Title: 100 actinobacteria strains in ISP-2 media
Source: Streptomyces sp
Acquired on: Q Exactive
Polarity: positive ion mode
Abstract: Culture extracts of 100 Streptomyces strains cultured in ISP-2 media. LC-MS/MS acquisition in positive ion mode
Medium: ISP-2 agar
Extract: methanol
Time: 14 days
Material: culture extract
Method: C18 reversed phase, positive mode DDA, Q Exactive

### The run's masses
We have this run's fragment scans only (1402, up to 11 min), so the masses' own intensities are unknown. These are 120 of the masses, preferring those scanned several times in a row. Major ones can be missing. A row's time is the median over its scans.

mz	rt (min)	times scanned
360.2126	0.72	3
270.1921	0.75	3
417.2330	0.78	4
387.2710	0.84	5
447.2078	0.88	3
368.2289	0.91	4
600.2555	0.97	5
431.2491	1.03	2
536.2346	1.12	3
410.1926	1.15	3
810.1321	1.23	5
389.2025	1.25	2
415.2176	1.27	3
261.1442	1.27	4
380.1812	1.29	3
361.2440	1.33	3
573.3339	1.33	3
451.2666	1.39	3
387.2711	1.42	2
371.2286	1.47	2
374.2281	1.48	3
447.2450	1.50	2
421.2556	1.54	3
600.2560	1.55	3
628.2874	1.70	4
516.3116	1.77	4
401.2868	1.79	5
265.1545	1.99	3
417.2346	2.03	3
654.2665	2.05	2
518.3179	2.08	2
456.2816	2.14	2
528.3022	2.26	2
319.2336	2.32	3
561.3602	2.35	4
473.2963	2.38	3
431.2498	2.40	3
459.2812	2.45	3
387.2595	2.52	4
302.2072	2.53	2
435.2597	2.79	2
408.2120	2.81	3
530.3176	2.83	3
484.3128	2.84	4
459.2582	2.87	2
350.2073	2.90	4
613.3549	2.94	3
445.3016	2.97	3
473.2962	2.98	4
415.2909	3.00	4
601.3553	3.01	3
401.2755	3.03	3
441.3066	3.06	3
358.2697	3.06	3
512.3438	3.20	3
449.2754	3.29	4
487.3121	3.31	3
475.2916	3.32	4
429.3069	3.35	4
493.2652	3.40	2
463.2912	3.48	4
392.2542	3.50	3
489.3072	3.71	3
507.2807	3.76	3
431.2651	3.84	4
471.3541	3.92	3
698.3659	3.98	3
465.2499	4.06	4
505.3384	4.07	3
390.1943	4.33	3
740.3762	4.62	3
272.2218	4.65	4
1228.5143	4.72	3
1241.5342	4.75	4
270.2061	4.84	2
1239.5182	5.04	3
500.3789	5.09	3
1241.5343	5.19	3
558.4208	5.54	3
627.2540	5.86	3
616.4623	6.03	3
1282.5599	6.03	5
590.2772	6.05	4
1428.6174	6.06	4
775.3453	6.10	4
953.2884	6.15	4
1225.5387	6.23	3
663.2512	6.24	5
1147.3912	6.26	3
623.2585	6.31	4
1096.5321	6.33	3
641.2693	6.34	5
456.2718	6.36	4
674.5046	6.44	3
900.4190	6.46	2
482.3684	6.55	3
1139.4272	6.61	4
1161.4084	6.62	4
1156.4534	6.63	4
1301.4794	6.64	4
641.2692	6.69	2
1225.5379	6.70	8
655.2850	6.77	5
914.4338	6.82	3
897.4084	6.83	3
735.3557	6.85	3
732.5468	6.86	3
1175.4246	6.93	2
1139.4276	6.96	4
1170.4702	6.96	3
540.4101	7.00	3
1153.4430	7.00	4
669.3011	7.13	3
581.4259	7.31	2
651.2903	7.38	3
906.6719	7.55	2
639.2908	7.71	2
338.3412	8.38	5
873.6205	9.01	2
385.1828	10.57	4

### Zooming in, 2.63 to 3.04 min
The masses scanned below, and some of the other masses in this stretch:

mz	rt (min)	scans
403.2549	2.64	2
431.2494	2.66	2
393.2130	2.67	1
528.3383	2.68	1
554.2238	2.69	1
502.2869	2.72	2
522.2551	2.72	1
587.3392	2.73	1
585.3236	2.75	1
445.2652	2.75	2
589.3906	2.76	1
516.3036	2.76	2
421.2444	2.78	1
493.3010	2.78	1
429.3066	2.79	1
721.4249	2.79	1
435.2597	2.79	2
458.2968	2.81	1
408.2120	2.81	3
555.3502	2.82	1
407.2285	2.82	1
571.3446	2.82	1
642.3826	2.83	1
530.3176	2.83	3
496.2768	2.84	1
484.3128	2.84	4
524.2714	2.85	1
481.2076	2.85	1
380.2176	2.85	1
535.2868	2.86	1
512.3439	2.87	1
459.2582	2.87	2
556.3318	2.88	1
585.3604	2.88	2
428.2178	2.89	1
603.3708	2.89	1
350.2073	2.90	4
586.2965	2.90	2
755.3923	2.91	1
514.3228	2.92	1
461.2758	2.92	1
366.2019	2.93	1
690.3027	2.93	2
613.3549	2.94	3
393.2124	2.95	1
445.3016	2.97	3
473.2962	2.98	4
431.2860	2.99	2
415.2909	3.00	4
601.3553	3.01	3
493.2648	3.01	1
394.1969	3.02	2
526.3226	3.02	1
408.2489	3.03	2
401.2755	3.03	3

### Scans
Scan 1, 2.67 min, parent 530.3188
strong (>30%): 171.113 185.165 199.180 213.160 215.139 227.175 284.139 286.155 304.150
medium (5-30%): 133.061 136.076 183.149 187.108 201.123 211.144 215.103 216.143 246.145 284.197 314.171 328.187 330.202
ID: Ion formula probably C24H44N5O8+.
Peak assignments:
133.061 C4H9N2O3+
136.076 C8H10NO+
171.113 C8H15N2O2+
183.149 C10H19N2O+
185.165 C10H21N2O+
187.108 C8H15N2O3+
199.180 C11H23N2O+
201.123 C9H17N2O3+
211.144 C11H19N2O2+
213.160 C11H21N2O2+
215.103 C9H15N2O4+
215.139 C10H19N2O3+
227.175 C12H23N2O2+
246.145 C10H20N3O4+
284.139 C16H18N3O2+
284.197 C14H26N3O3+
286.155 C16H20N3O2+
304.150 C12H22N3O6+
314.171 C14H24N3O5+
328.187 C15H26N3O5+
330.202 C15H28N3O5+

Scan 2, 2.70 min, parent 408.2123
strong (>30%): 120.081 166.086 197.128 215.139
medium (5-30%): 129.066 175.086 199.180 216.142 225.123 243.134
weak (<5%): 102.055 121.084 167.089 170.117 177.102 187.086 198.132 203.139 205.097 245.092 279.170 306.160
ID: Tentatively Glu-Ile-Phe, CCC(C)C(NC(=O)C(N)CCC(=O)O)C(=O)NC(Cc1ccccc1)C(=O)O or a related isomer (C20H29N3O6, [M+H]+). Likely class: Polypeptides.
Peak assignments:
120.081 C8H10N+
129.066 C5H9N2O2+
166.086 C9H12NO2+
175.086 C10H11N2O+
197.128 C10H17N2O2+
199.180 C11H23N2O+
215.139 C10H19N2O3+
225.123 C11H17N2O3+
243.134 C11H19N2O4+
306.160 C19H20N3O+

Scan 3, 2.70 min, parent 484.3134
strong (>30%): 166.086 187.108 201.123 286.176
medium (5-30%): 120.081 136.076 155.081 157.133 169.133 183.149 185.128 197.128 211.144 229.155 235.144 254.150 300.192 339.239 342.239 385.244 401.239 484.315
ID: Ion formula probably C23H42N5O6+.
Peak assignments:
120.081 C8H10N+
136.076 C8H10NO+
155.081 C7H11N2O2+
157.133 C8H17N2O+
166.086 C9H12NO2+
169.133 C9H17N2O+
183.149 C10H19N2O+
185.128 C9H17N2O2+
187.108 C8H15N2O3+
197.128 C10H17N2O2+
201.123 C9H17N2O3+
211.144 C11H19N2O2+
229.155 C11H21N2O3+
235.144 C13H19N2O2+
254.150 C12H20N3O3+
286.176 C13H24N3O4+
300.192 C14H26N3O4+
339.239 C17H31N4O3+
342.239 C17H32N3O4+
385.244 C18H33N4O5+ loss of C5H9NO
401.239 C18H33N4O6+ loss of C5H9N
484.315 C23H42N5O6+ (precursor)

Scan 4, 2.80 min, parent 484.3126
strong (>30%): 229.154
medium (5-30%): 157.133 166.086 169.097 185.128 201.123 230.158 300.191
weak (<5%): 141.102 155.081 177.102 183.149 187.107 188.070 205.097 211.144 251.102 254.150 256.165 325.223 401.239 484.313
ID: Ion C23H42N5O6+, likely [M+H]+ of C23H41N5O6; structure open. Likely class: Polypeptides.
Peak assignments:
157.133 C8H17N2O+
166.086 C9H12NO2+
169.097 C8H13N2O2+
185.128 C9H17N2O2+
201.123 C9H17N2O3+
229.154 C11H21N2O3+
300.191 C14H26N3O4+
484.313 C23H42N5O6+ (precursor)

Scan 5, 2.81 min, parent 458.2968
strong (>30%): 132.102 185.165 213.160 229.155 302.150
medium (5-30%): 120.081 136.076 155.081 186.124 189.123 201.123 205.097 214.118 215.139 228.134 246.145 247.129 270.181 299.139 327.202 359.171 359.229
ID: Ion formula probably C21H40N5O6+.
Peak assignments:
120.081 C8H10N+
132.102 C6H14NO2+
136.076 C8H10NO+
155.081 C7H11N2O2+
185.165 C10H21N2O+
186.124 C8H16N3O2+
189.123 C8H17N2O3+
201.123 C9H17N2O3+
205.097 C11H13N2O2+
213.160 C11H21N2O2+
214.118 C9H16N3O3+
215.139 C10H19N2O3+
228.134 C10H18N3O3+
229.155 C11H21N2O3+
246.145 C10H20N3O4+
247.129 C10H19N2O5+
270.181 C13H24N3O3+
302.150 C18H22O4+•
327.202 C15H27N4O4+
359.229 C16H31N4O5+ loss of C5H9NO

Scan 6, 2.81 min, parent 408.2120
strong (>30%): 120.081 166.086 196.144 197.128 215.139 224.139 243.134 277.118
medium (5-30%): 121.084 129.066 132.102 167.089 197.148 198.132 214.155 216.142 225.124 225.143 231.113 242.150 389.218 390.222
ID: Tentatively Glu-Leu-Phe, CC(C)CC(NC(=O)C(N)CCC(=O)O)C(=O)NC(Cc1ccccc1)C(=O)O or a related isomer (C20H29N3O6, [M+H]+).
Candidates for C20H29N3O6 [M+H]+, with the chance of each:
Glu-Leu-Phe, CC(C)CC(NC(=O)C(N)CCC(=O)O)C(=O)NC(Cc1ccccc1)C(=O)O, p=26%
none of these, p=74%
Peak assignments:
120.081 C8H10N+
129.066 C5H9N2O2+
132.102 C6H14NO2+
166.086 C9H12NO2+
196.144 C10H18N3O+
197.128 C10H17N2O2+
214.155 C10H20N3O2+
215.139 C10H19N2O3+
224.139 C11H18N3O2+
225.124 C11H17N2O3+
231.113 C13H15N2O2+
242.150 C11H20N3O3+
243.134 C11H19N2O4+
277.118 C14H17N2O4+

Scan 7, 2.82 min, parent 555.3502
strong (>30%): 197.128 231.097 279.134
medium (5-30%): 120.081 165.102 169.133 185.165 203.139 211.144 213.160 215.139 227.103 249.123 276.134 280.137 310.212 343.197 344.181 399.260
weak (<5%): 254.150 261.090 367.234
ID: Ion formula probably C26H47N6O7+. This ion alone may not settle the call.
Peak assignments:
120.081 C8H10N+
165.102 C9H13N2O+
169.133 C9H17N2O+
185.165 C10H21N2O+
197.128 C10H17N2O2+
203.139 C9H19N2O3+
211.144 C11H19N2O2+
213.160 C11H21N2O2+
215.139 C10H19N2O3+
227.103 C10H15N2O4+
231.097 C9H15N2O5+
249.123 C13H17N2O3+
254.150 C12H20N3O3+
261.090 C18H13O2+
276.134 C14H18N3O3+
310.212 C16H28N3O3+
343.197 C15H27N4O5+
344.181 C15H26N3O6+
367.234 C18H31N4O4+
399.260 C19H35N4O5+

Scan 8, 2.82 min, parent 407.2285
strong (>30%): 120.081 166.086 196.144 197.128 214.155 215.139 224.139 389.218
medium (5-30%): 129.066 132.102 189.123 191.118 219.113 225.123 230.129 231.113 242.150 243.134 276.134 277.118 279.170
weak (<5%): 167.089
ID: Tentatively Gln-Leu-Phe, CC(C)CC(NC(=O)C(N)CCC(N)=O)C(=O)NC(Cc1ccccc1)C(=O)O or a related isomer (C20H30N4O5, [M+H]+). Likely class: Polypeptides.
Candidates for C20H30N4O5 [M+H]+, with the chance of each:
Gln-Leu-Phe, CC(C)CC(NC(=O)C(N)CCC(N)=O)C(=O)NC(Cc1ccccc1)C(=O)O, p=23%
Gln-Ile-Phe, CCC(C)C(NC(=O)C(N)CCC(N)=O)C(=O)NC(Cc1ccccc1)C(=O)O, p=11%
none of these, p=66%
Peak assignments:
120.081 C8H10N+
129.066 C5H9N2O2+
132.102 C6H14NO2+
166.086 C9H12NO2+
189.123 C8H17N2O3+
191.118 C11H15N2O+
196.144 C10H18N3O+
197.128 C10H17N2O2+
214.155 C10H20N3O2+
215.139 C10H19N2O3+
219.113 C12H15N2O2+
224.139 C11H18N3O2+
225.123 C11H17N2O3+
230.129 C13H16N3O+
231.113 C13H15N2O2+
242.150 C11H20N3O3+
243.134 C11H19N2O4+
276.134 C14H18N3O3+
277.118 C14H17N2O4+
279.170 C15H23N2O3+
389.218 C20H29N4O4+ loss of H2O

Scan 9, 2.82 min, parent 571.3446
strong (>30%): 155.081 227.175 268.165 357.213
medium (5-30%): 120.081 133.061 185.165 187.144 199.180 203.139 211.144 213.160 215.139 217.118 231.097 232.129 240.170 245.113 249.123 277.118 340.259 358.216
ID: Ion formula probably C26H47N6O8+. This scan alone may not settle the call.
Peak assignments:
120.081 C8H10N+
133.061 C4H9N2O3+
155.081 C7H11N2O2+
185.165 C10H21N2O+
187.144 C9H19N2O2+
199.180 C11H23N2O+
203.139 C9H19N2O3+
211.144 C11H19N2O2+
213.160 C11H21N2O2+
215.139 C10H19N2O3+
217.118 C9H17N2O4+
227.175 C12H23N2O2+
231.097 C9H15N2O5+
232.129 C9H18N3O4+
240.170 C12H22N3O2+
245.113 C10H17N2O5+
249.123 C13H17N2O3+
268.165 C13H22N3O3+
277.118 C14H17N2O4+
340.259 C18H34N3O3+
357.213 C16H29N4O5+

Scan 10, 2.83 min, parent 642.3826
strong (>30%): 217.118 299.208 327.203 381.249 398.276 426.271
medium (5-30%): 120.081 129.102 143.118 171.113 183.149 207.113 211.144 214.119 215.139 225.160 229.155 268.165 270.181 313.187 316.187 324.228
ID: Ion formula probably C29H52N7O9+. This spectrum alone may not be enough to confirm it.
Peak assignments:
120.081 C8H10N+
129.102 C6H13N2O+
143.118 C7H15N2O+
171.113 C8H15N2O2+
183.149 C10H19N2O+
207.113 C11H15N2O2+
211.144 C11H19N2O2+
214.119 C9H16N3O3+
215.139 C10H19N2O3+
217.118 C9H17N2O4+
225.160 C12H21N2O2+
229.155 C11H21N2O3+
268.165 C13H22N3O3+
270.181 C13H24N3O3+
299.208 C14H27N4O3+
324.228 C17H30N3O3+

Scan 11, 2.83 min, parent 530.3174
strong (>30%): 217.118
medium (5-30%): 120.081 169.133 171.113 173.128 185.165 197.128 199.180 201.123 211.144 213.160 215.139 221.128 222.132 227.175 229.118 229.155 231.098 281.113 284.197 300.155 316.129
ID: Ion C24H44N5O8+, likely [M+H]+ of C24H43N5O8; structure open. This scan alone may not settle the call.
Peak assignments:
120.081 C8H10N+
169.133 C9H17N2O+
171.113 C8H15N2O2+
173.128 C8H17N2O2+
185.165 C10H21N2O+
197.128 C10H17N2O2+
199.180 C11H23N2O+
201.123 C9H17N2O3+
211.144 C11H19N2O2+
213.160 C11H21N2O2+
215.139 C10H19N2O3+
217.118 C9H17N2O4+
221.128 C12H17N2O2+
227.175 C12H23N2O2+
229.118 C10H17N2O4+
229.155 C11H21N2O3+
231.098 C9H15N2O5+
281.113 C13H17N2O5+
284.197 C14H26N3O3+
300.155 C13H22N3O5+

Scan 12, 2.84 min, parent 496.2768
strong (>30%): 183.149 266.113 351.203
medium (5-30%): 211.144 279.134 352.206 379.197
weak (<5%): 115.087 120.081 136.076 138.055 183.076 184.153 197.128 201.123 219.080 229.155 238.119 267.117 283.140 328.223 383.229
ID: Ion C23H38N5O7+, likely [M+H]+ of C23H37N5O7; structure open. Likely class: Polypeptides.
Candidates for C23H37N5O7 [M+H]+, with the chance of each:
CCC(C)C(NC(=O)C1CCCN1C(=O)CNC(=O)C1CCC(=O)N1)C(=O)NC(C(=O)O)C(C)C (in silico), p=15%
CC(C)CC(NC(=O)C1CCCN1C(=O)CNC(=O)C1CCC(=O)N1)C(=O)NC(C(=O)O)C(C)C (in silico), p=4%
none of these, p=81%
Peak assignments:
183.149 C10H19N2O+
211.144 C11H19N2O2+
238.119 C11H16N3O3+
266.113 C12H16N3O4+
279.134 C14H19N2O4+
351.203 C17H27N4O4+
379.197 C18H27N4O5+
383.229 C18H31N4O5+

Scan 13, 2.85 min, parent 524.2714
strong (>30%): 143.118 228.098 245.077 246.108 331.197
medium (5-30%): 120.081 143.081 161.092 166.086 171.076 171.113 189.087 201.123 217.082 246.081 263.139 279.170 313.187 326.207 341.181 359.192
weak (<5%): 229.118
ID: Fragments with one fitting formula: 171.076 C7H11N2O3+, 161.092 C6H13N2O3+, 143.081 C6H11N2O2+, 120.081 C8H10N+. Candidate ion formulas, none certain: C24H38N5O8+ 0.08.

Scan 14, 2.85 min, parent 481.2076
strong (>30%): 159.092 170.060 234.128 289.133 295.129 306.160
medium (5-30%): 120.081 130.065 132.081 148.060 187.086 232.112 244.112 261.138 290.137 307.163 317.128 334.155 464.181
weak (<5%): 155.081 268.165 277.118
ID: Fragments with one fitting formula: 159.092 C10H11N2+, 132.081 C9H10N+, 130.065 C9H8N+, 120.081 C8H10N+. Candidate ion formulas, none certain: C25H29N4O6+ 0.46.

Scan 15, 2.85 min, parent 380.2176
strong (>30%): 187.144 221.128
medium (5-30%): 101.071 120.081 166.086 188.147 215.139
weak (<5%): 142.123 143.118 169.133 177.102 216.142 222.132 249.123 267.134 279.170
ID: Tentatively Thr-Leu-Phe, CC(C)CC(NC(=O)C(N)C(C)O)C(=O)NC(Cc1ccccc1)C(=O)O or a related isomer (C19H29N3O5, [M+H]+).
Candidates for C19H29N3O5 [M+H]+, with the chance of each:
Thr-Leu-Phe, CC(C)CC(NC(=O)C(N)C(C)O)C(=O)NC(Cc1ccccc1)C(=O)O, p=17%
Thr-Ile-Phe, CCC(C)C(NC(=O)C(N)C(C)O)C(=O)NC(Cc1ccccc1)C(=O)O, p=8%
none of these, p=75%
Peak assignments:
101.071 C4H9N2O+
120.081 C8H10N+
166.086 C9H12NO2+
187.144 C9H19N2O2+
215.139 C10H19N2O3+
221.128 C12H17N2O2+
249.123 C13H17N2O3+
279.170 C15H23N2O3+

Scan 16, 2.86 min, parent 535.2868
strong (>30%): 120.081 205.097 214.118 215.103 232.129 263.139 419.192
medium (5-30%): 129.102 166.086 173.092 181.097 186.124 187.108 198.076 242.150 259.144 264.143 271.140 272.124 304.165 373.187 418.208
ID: Ion C25H39N6O7+, likely [M+H]+ of C25H38N6O7; structure open. Likely class: Polypeptides.
Peak assignments:
120.081 C8H10N+
129.102 C6H13N2O+
166.086 C9H12NO2+
173.092 C7H13N2O3+
181.097 C9H13N2O2+
186.124 C8H16N3O2+
187.108 C8H15N2O3+
198.076 C9H12NO4+
205.097 C11H13N2O2+
214.118 C9H16N3O3+
215.103 C9H15N2O4+
232.129 C9H18N3O4+
242.150 C11H20N3O3+
259.144 C15H19N2O2+
263.139 C14H19N2O3+
271.140 C11H19N4O4+
272.124 C11H18N3O5+
304.165 C16H22N3O3+
373.187 C19H25N4O4+
418.208 C20H28N5O5+
419.192 C20H27N4O6+

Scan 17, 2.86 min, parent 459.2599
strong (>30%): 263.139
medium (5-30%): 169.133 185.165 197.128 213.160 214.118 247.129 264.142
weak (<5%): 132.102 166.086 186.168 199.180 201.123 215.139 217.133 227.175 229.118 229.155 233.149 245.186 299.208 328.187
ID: Ion C24H35N4O5+, likely [M+H]+ of C24H34N4O5; structure open. Likely class: Polypeptides. This scan alone may not settle the call.
Candidates for C24H34N4O5 [M+H]+, with the chance of each:
CC(C)C(N)C(=O)N1CCCC1C(=O)N1CCCC1C(=O)NC(Cc1ccccc1)C(=O)O (in silico), p=17%
none of these, p=83%
Peak assignments:
169.133 C9H17N2O+
185.165 C10H21N2O+
197.128 C10H17N2O2+
213.160 C11H21N2O2+
214.118 C9H16N3O3+
247.129 C10H19N2O5+
263.139 C14H19N2O3+

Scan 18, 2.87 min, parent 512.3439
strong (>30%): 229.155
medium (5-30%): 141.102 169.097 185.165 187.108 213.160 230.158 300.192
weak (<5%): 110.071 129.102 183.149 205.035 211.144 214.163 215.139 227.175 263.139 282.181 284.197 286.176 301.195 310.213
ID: Ion C25H46N5O6+, likely [M+H]+ of C25H45N5O6; structure open. Likely class: Polypeptides.
Candidates for C25H45N5O6 [M+H]+, with the chance of each:
CCC(C)C(N)C(=O)NC(C(=O)NC(C)C(=O)N1CCCC1C(=O)NC(C(=O)O)C(C)CC)C(C)C (in silico), p=11%
CC(C)CC(N)C(=O)NC(C(=O)NC(C)C(=O)N1CCCC1C(=O)NC(CC(C)C)C(=O)O)C(C)C (in silico), p=3%
none of these, p=86%
Peak assignments:
141.102 C7H13N2O+
169.097 C8H13N2O2+
183.149 C10H19N2O+
185.165 C10H21N2O+
187.108 C8H15N2O3+
211.144 C11H19N2O2+
213.160 C11H21N2O2+
229.155 C11H21N2O3+
263.139 C14H19N2O3+
284.197 C14H26N3O3+
300.192 C14H26N3O4+

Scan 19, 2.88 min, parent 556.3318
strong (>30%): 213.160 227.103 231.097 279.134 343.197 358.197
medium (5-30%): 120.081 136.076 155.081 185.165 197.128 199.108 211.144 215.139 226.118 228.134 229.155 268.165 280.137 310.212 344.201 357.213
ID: Ion C26H46N5O8+, likely [M+H]+ of C26H45N5O8; structure open. This scan alone may not settle the call.
Peak assignments:
120.081 C8H10N+
136.076 C8H10NO+
155.081 C7H11N2O2+
185.165 C10H21N2O+
197.128 C10H17N2O2+
199.108 C9H15N2O3+
211.144 C11H19N2O2+
213.160 C11H21N2O2+
215.139 C10H19N2O3+
226.118 C10H16N3O3+
227.103 C10H15N2O4+
228.134 C10H18N3O3+
229.155 C11H21N2O3+
231.097 C9H15N2O5+
268.165 C13H22N3O3+
279.134 C14H19N2O4+
310.212 C16H28N3O3+
343.197 C15H27N4O5+
357.213 C16H29N4O5+
358.197 C16H28N3O6+

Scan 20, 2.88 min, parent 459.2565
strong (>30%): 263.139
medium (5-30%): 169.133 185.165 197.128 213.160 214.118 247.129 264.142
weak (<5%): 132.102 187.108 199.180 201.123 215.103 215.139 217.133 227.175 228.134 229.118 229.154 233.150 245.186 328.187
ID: Ion formula probably C22H36N4NaO5+. This ion alone may not settle the call.
Peak assignments:
169.133 C9H17N2O+
185.165 C10H21N2O+
197.128 C10H17N2O2+
213.160 C11H21N2O2+
214.118 C9H16N3O3+
215.139 C10H19N2O3+
245.186 C12H25N2O3+
247.129 C10H19N2O5+
263.139 C14H19N2O3+

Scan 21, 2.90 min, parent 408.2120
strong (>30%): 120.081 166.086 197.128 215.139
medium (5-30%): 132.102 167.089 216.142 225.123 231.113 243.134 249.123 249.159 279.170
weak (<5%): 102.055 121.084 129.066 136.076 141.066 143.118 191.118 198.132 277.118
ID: Tentatively Glu-Leu-Phe, CC(C)CC(NC(=O)C(N)CCC(=O)O)C(=O)NC(Cc1ccccc1)C(=O)O or a related isomer (C20H29N3O6, [M+H]+). Likely class: Polypeptides.
Candidates for C20H29N3O6 [M+H]+, with the chance of each:
Glu-Leu-Phe, CC(C)CC(NC(=O)C(N)CCC(=O)O)C(=O)NC(Cc1ccccc1)C(=O)O, p=27%
none of these, p=73%
Peak assignments:
120.081 C8H10N+
129.066 C5H9N2O2+
132.102 C6H14NO2+
136.076 C8H10NO+
166.086 C9H12NO2+
197.128 C10H17N2O2+
215.139 C10H19N2O3+
225.123 C11H17N2O3+
231.113 C13H15N2O2+
243.134 C11H19N2O4+
249.123 C13H17N2O3+
249.159 C14H21N2O2+
279.170 C15H23N2O3+

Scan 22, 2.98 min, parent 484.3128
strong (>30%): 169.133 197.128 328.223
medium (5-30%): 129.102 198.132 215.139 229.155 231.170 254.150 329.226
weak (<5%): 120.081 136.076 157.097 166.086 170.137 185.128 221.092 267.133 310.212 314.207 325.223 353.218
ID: Ion C23H42N5O6+, likely [M+H]+ of C23H41N5O6; structure open.
Peak assignments:
120.081 C8H10N+
129.102 C6H13N2O+
169.133 C9H17N2O+
197.128 C10H17N2O2+
215.139 C10H19N2O3+
221.092 C11H13N2O3+
229.155 C11H21N2O3+
231.170 C11H23N2O3+
254.150 C12H20N3O3+
314.207 C15H28N3O4+
328.223 C16H30N3O4+

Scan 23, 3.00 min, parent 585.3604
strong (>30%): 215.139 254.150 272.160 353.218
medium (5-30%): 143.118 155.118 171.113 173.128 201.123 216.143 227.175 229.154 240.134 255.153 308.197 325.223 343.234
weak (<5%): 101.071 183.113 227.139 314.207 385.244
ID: Ion C27H49N6O8+, likely [M+H]+ of C27H48N6O8; structure open. Likely class: Polypeptides.
Peak assignments:
101.071 C4H9N2O+
143.118 C7H15N2O+
155.118 C8H15N2O+
171.113 C8H15N2O2+
173.128 C8H17N2O2+
183.113 C9H15N2O2+
201.123 C9H17N2O3+
215.139 C10H19N2O3+
227.175 C12H23N2O2+
229.154 C11H21N2O3+
240.134 C11H18N3O3+
254.150 C12H20N3O3+
272.160 C12H22N3O4+
308.197 C16H26N3O3+
314.207 C15H28N3O4+
343.234 C16H31N4O4+
385.244 C18H33N4O5+

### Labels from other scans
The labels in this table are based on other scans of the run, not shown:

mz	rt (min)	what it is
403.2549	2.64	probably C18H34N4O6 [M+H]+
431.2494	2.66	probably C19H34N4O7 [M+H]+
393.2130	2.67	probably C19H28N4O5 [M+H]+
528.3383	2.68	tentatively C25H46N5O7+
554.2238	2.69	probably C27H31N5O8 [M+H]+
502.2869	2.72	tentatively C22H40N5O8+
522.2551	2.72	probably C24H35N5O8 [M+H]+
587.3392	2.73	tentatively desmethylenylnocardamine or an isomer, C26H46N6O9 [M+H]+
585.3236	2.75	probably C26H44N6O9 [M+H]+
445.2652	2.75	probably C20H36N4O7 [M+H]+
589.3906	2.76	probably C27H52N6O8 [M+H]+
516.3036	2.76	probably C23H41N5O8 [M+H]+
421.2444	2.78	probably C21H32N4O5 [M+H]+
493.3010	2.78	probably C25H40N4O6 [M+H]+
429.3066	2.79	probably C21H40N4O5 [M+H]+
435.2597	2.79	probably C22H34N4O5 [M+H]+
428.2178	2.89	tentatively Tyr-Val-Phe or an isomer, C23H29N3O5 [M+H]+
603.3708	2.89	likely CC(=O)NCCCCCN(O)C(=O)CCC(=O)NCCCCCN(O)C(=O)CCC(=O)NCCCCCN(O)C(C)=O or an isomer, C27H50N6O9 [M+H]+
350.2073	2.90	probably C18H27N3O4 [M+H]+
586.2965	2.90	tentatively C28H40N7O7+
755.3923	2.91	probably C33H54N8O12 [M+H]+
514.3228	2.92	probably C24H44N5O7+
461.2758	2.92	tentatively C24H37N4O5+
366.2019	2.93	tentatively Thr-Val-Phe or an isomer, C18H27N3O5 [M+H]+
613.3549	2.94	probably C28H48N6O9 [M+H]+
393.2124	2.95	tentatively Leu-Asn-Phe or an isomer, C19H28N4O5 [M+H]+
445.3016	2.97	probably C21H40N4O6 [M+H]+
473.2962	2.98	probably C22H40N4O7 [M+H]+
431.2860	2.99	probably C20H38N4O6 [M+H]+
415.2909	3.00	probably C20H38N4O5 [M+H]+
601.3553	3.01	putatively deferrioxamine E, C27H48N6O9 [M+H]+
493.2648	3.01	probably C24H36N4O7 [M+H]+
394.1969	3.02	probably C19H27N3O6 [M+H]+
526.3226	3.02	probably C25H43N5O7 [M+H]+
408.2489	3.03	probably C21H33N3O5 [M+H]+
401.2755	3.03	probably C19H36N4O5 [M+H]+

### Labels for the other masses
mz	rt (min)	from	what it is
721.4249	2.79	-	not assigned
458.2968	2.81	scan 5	tentatively C21H40N5O6+
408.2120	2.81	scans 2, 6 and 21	tentatively Glu-Ile-Phe or an isomer, C20H29N3O6 [M+H]+
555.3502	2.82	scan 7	tentatively C26H47N6O7+
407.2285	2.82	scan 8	tentatively Gln-Leu-Phe or an isomer, C20H30N4O5 [M+H]+
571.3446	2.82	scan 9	tentatively C26H47N6O8+
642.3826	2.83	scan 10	tentatively C29H52N7O9+
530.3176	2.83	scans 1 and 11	probably C24H43N5O8 [M+H]+
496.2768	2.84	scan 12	probably C23H37N5O7 [M+H]+
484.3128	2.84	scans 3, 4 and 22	probably C23H41N5O6 [M+H]+
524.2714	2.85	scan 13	not assigned
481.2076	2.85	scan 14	not assigned
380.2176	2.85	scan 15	tentatively Thr-Leu-Phe or an isomer, C19H29N3O5 [M+H]+
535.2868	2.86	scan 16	probably C25H38N6O7 [M+H]+
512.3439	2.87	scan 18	probably C25H45N5O6 [M+H]+
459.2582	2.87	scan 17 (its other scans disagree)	probably C24H34N4O5 [M+H]+
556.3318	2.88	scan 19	probably C26H45N5O8 [M+H]+
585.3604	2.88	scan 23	probably C27H48N6O8 [M+H]+
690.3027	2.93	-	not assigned